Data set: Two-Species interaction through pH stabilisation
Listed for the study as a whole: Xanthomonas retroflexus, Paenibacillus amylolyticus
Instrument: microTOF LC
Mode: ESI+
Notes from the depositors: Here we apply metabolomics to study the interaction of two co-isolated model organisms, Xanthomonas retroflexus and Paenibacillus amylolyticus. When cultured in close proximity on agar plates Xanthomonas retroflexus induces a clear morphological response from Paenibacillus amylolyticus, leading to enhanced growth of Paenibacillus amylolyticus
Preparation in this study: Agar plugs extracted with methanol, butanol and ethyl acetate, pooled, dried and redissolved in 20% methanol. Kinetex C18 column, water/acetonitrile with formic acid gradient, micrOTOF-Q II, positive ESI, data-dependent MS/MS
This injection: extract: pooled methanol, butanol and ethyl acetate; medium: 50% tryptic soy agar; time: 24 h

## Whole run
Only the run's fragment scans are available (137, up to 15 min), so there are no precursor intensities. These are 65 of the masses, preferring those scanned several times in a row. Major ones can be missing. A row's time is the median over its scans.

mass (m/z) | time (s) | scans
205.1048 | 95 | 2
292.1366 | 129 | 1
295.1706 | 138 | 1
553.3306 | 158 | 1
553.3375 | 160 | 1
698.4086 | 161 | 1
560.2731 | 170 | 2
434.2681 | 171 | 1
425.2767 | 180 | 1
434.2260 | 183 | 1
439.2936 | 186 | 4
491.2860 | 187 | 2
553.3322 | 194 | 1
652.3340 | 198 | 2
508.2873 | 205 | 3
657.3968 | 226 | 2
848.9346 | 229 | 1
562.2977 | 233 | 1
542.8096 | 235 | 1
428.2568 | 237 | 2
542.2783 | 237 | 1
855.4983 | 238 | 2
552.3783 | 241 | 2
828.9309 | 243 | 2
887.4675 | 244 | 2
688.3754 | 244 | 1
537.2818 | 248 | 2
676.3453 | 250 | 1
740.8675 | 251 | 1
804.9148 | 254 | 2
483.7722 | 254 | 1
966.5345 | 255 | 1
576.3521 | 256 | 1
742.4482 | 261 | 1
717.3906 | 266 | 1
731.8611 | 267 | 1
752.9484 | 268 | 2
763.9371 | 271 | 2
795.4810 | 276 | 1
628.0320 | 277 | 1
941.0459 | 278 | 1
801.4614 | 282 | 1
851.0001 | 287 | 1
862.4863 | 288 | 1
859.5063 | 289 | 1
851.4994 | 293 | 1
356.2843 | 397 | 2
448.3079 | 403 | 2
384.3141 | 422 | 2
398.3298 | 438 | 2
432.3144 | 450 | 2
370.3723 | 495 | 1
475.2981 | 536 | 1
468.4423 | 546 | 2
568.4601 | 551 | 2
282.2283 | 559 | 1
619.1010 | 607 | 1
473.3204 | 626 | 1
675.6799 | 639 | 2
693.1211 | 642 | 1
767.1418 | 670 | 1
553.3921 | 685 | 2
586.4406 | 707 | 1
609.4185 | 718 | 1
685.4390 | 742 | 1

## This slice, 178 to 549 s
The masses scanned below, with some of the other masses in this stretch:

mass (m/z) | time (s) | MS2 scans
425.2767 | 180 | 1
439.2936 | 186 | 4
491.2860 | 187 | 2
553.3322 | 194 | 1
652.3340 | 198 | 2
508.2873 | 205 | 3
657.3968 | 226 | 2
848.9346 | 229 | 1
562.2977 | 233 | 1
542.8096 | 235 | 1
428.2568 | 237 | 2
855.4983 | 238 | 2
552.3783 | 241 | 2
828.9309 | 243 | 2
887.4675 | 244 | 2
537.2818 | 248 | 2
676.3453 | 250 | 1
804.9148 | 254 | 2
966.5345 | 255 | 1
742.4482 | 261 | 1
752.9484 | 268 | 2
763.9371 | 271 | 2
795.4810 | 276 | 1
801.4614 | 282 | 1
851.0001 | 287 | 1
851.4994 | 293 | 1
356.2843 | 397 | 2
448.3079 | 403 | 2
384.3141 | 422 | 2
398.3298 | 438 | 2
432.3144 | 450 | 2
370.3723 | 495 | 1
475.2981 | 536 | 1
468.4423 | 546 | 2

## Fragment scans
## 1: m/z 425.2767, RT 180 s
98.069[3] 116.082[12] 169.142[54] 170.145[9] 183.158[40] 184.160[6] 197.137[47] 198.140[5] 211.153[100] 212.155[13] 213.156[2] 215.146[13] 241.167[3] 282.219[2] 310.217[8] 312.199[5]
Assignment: Composition C21H37N4O5+; not identified further. A better scan would help confirm this. Some main peaks are unassigned, so the spectrum may be mixed.

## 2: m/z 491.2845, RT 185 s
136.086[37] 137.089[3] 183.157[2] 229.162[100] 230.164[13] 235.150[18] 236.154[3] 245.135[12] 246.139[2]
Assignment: Ion formula probably C25H39N4O6+. A better scan would help confirm this.
Fragment ions: 229.162 C16H21O+; 235.150 C18H19+; 245.135 C19H17+

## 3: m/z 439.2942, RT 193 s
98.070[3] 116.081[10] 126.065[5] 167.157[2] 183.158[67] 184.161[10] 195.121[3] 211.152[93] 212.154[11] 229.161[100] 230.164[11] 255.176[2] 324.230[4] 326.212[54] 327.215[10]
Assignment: Composition C22H39N4O5+; not identified further. A better scan would help confirm this.

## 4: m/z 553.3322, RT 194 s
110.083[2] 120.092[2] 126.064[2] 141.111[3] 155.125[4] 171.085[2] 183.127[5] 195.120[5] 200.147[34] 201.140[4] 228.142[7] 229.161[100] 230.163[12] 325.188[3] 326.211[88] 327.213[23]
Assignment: Tentatively CCC(C)C(NC(=O)C(N)CC(N)=O)C(=O)N1CCCC1C(=O)N1CCCC1C(=O)NC(CC(C)C)C(=O)O or a related isomer (C26H44N6O7, [M+H]+). Class: Polypeptides.
Possible structures for C26H44N6O7 [M+H]+ (probability): CCC(C)C(NC(=O)C(N)CC(N)=O)C(=O)N1CCCC1C(=O)N1CCCC1C(=O)NC(CC(C)C)C(=O)O, p=0.08; CC(C)CC(NC(=O)C1CCCN1C(=O)C1CCCN1C(=O)C(NC(=O)C(N)CCC(N)=O)C(C)C)C(=O)O (in silico), p=0.07; CCC(C)C(NC(=O)C1CCCN1C(=O)C1CCCN1C(=O)C(NC(=O)C(N)CC(N)=O)C(C)CC)C(=O)O (in silico), p=0.04; other, p=0.81
Fragment ions: 228.142 C15H18NO+; 229.161 C16H21O+

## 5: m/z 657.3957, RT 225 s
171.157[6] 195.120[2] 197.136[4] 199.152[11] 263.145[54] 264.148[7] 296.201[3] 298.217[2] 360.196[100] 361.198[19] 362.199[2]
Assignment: Likely CC(C)C(N)C(=O)NC(C(=O)NC(C(=O)N1CCCC1C(=O)N1CCCC1C(=O)NC(Cc1ccccc1)C(=O)O)C(C)C)C(C)C or a close isomer (C34H52N6O7, [M+H]+).

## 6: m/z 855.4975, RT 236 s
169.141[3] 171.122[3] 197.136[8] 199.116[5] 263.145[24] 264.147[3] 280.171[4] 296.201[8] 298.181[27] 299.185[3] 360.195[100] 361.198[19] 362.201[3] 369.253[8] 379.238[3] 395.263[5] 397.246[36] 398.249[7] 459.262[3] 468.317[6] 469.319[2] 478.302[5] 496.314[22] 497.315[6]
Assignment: C43H67N8O10+; most likely C43H66N8O10 as [M+H]+. No structure assigned.
Possible structures for C43H66N8O10 [M+H]+ (probability): CC(C)C(NC(=O)C(NC(=O)C1CCCN1C(=O)C(N)C(C)O)C(C)C)C(=O)NC(C(=O)N1CCCC1C(=O)N1CCCC1C(=O)NC(Cc1ccccc1)C(=O)O)C(C)C, p=0.16; other, p=0.84

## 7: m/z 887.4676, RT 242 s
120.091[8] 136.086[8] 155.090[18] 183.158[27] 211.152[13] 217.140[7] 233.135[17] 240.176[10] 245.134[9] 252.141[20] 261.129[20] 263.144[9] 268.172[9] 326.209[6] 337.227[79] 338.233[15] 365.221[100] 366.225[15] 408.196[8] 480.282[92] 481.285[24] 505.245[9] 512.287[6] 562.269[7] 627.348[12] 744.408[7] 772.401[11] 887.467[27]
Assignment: C46H63N8O10+; most likely C46H62N8O10 as [M+H]+. No structure assigned. A better scan would help confirm this.
Possible structures for C46H62N8O10 [M+H]+ (probability): CCC(C)C(NC(=O)C1CCCN1C(=O)CNC(=O)C1CCCN1C(=O)C(Cc1ccccc1)NC(=O)C1CCCN1C(=O)C(N)Cc1ccc(O)cc1)C(=O)N1CCCC1C(=O)O, p=0.29; other, p=0.71
Fragment ions: 136.086 C7H10N3+; 217.140 C7H17N6O2+; 240.176 C17H22N+; 263.144 C19H19O+; 887.467 C46H63N8O10+ (precursor)

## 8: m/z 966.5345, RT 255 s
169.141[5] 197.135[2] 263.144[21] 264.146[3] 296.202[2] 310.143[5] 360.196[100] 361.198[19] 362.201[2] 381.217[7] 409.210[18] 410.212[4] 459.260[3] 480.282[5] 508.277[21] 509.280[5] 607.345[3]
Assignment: Ion formula probably C48H72N9O12+. A better scan would help confirm this.
Fragment ions: 263.144 C19H19O+

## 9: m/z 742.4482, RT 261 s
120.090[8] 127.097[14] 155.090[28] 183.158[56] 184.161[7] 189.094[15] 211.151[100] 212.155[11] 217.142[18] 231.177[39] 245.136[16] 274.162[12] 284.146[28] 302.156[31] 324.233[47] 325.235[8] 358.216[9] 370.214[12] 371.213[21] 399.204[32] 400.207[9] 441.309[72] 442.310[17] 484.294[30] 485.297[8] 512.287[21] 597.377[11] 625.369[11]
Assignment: Ion formula probably C38H60N7O8+. A better scan would help confirm this.
Possible structures for C38H59N7O8 [M+H]+ (probability): CCC(C)C(NC(=O)C(NC(=O)C1CCCN1C(=O)C(Cc1ccccc1)NC(=O)C1CCCN1C(=O)CN)C(C)CC)C(=O)NC(C(=O)O)C(C)C, p=0.26; CCC(C)C(NC(=O)C1CCCN1C(=O)C(Cc1ccccc1)NC(=O)C1CCCN1C(=O)CN)C(=O)NC(CC(C)C)C(=O)NC(C(=O)O)C(C)C, p=0.08; other, p=0.66
Fragment ions: 127.097 C5H11N4+; 189.094 C12H13O2+; 217.142 C7H17N6O2+; 231.177 C16H23O+

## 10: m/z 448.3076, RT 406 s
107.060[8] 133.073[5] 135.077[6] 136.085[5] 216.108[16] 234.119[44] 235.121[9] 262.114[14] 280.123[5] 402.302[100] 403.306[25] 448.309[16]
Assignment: Ion formula probably C26H42NO5+.
Fragment ions: 402.302 C25H40NO3+ (CH2O2 lost); 448.309 C26H42NO5+ (precursor)

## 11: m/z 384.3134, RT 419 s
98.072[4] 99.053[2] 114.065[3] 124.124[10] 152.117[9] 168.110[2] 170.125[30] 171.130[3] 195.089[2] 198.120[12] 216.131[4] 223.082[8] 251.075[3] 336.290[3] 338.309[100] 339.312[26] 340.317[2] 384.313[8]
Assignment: Composition C22H42NO4+; not identified further. Class: Carboxylic acids and derivatives. A better scan would help confirm this.
Fragment ions: 338.309 C21H40NO2+ (CH2O2 lost); 384.313 C22H42NO4+ (precursor)

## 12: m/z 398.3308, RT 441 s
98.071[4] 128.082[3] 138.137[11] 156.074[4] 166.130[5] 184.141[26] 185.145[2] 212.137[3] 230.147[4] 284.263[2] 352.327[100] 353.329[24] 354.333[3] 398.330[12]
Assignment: Ion formula probably C23H44NO4+.
Fragment ions: 352.327 C22H42NO2+ (CH2O2 lost); 398.330 C23H44NO4+ (precursor)

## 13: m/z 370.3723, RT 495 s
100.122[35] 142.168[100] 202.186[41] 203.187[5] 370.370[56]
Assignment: Composition C23H48NO2+; not identified further. A better scan would help confirm this. Some main peaks are unassigned, so the spectrum may be mixed.

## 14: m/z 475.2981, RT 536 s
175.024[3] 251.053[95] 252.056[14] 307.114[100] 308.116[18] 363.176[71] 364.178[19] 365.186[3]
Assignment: [M+H]+ of C28H43O4P; best candidate, uncertain: bis(2,4-ditert-butylphenyl) hydrogen phosphate, CC(C)(C)c1ccc(OP(=O)(O)Oc2ccc(C(C)(C)C)cc2C(C)(C)C)c(C(C)(C)C)c1. Class: Organic phosphoric acids and derivatives. A better scan would help confirm this.
Possible structures for C28H43O4P [M+H]+ (probability): bis(2,4-ditert-butylphenyl) hydrogen phosphate, CC(C)(C)c1ccc(OP(=O)(O)Oc2ccc(C(C)(C)C)cc2C(C)(C)C)c(C(C)(C)C)c1, p=0.53; other, p=0.47
Fragment ions: 307.114 C16H20O4P+ (C12H24 lost); 363.176 C20H28O4P+ (C8H16 lost)

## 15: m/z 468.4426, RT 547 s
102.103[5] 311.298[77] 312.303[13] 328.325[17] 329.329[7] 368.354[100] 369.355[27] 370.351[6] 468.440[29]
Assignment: Tentatively CCCCCCCCCCCCCCCCCC(=O)OCCN1C(C)(C)CC(O)CC1(C)C or a related isomer (C29H57NO3, [M+H]+). Class: Fatty Acyls.
Fragment ions: 311.298 C20H39O2+ (C9H19NO lost); 328.325 C20H42NO2+ (C9H16O lost); 368.354 C23H46NO2+ (C6H12O lost); 370.351 C26H44N+; 468.440 C29H58NO3+ (precursor)

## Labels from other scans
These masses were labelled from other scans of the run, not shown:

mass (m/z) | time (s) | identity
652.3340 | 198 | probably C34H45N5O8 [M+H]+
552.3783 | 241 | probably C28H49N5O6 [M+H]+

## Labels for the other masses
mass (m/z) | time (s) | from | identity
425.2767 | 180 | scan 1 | probably C21H37N4O5+ (the spectrum may be mixed)
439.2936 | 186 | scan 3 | probably C22H39N4O5+
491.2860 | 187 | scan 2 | tentatively C25H39N4O6+
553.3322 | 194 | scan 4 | tentatively CCC(C)C(NC(=O)C(N)CC(N)=O)C(=O)N1CCCC1C(=O)N1CCCC1C(=O)NC(CC(C)C)C(=O)O or an isomer, C26H44N6O7 [M+H]+
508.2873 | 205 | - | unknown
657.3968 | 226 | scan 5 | likely CC(C)C(N)C(=O)NC(C(=O)NC(C(=O)N1CCCC1C(=O)N1CCCC1C(=O)NC(Cc1ccccc1)C(=O)O)C(C)C)C(C)C or an isomer, C34H52N6O7 [M+H]+
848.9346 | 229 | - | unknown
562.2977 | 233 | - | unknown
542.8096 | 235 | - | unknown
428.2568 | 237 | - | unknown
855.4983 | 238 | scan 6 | probably C43H66N8O10 [M+H]+
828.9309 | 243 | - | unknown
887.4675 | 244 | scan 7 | probably C46H62N8O10 [M+H]+
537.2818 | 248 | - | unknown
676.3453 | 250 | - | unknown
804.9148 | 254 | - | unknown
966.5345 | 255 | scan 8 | tentatively C48H72N9O12+
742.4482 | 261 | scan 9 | tentatively C38H60N7O8+
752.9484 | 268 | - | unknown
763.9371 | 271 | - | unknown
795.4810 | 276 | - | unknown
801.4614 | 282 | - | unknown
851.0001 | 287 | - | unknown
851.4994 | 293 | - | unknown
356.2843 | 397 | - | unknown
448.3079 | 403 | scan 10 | tentatively C26H42NO5+
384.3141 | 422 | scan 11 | probably C22H42NO4+
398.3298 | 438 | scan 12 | tentatively C23H44NO4+
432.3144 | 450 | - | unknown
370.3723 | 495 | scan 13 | probably C23H48NO2+ (the spectrum may be mixed)
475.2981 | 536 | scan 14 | tentatively bis(2,4-ditert-butylphenyl) hydrogen phosphate, C28H43O4P [M+H]+, usually a lab contaminant
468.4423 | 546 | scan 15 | tentatively CCCCCCCCCCCCCCCCCC(=O)OCCN1C(C)(C)CC(O)CC1(C)C or an isomer, C29H57NO3 [M+H]+, usually a lab contaminant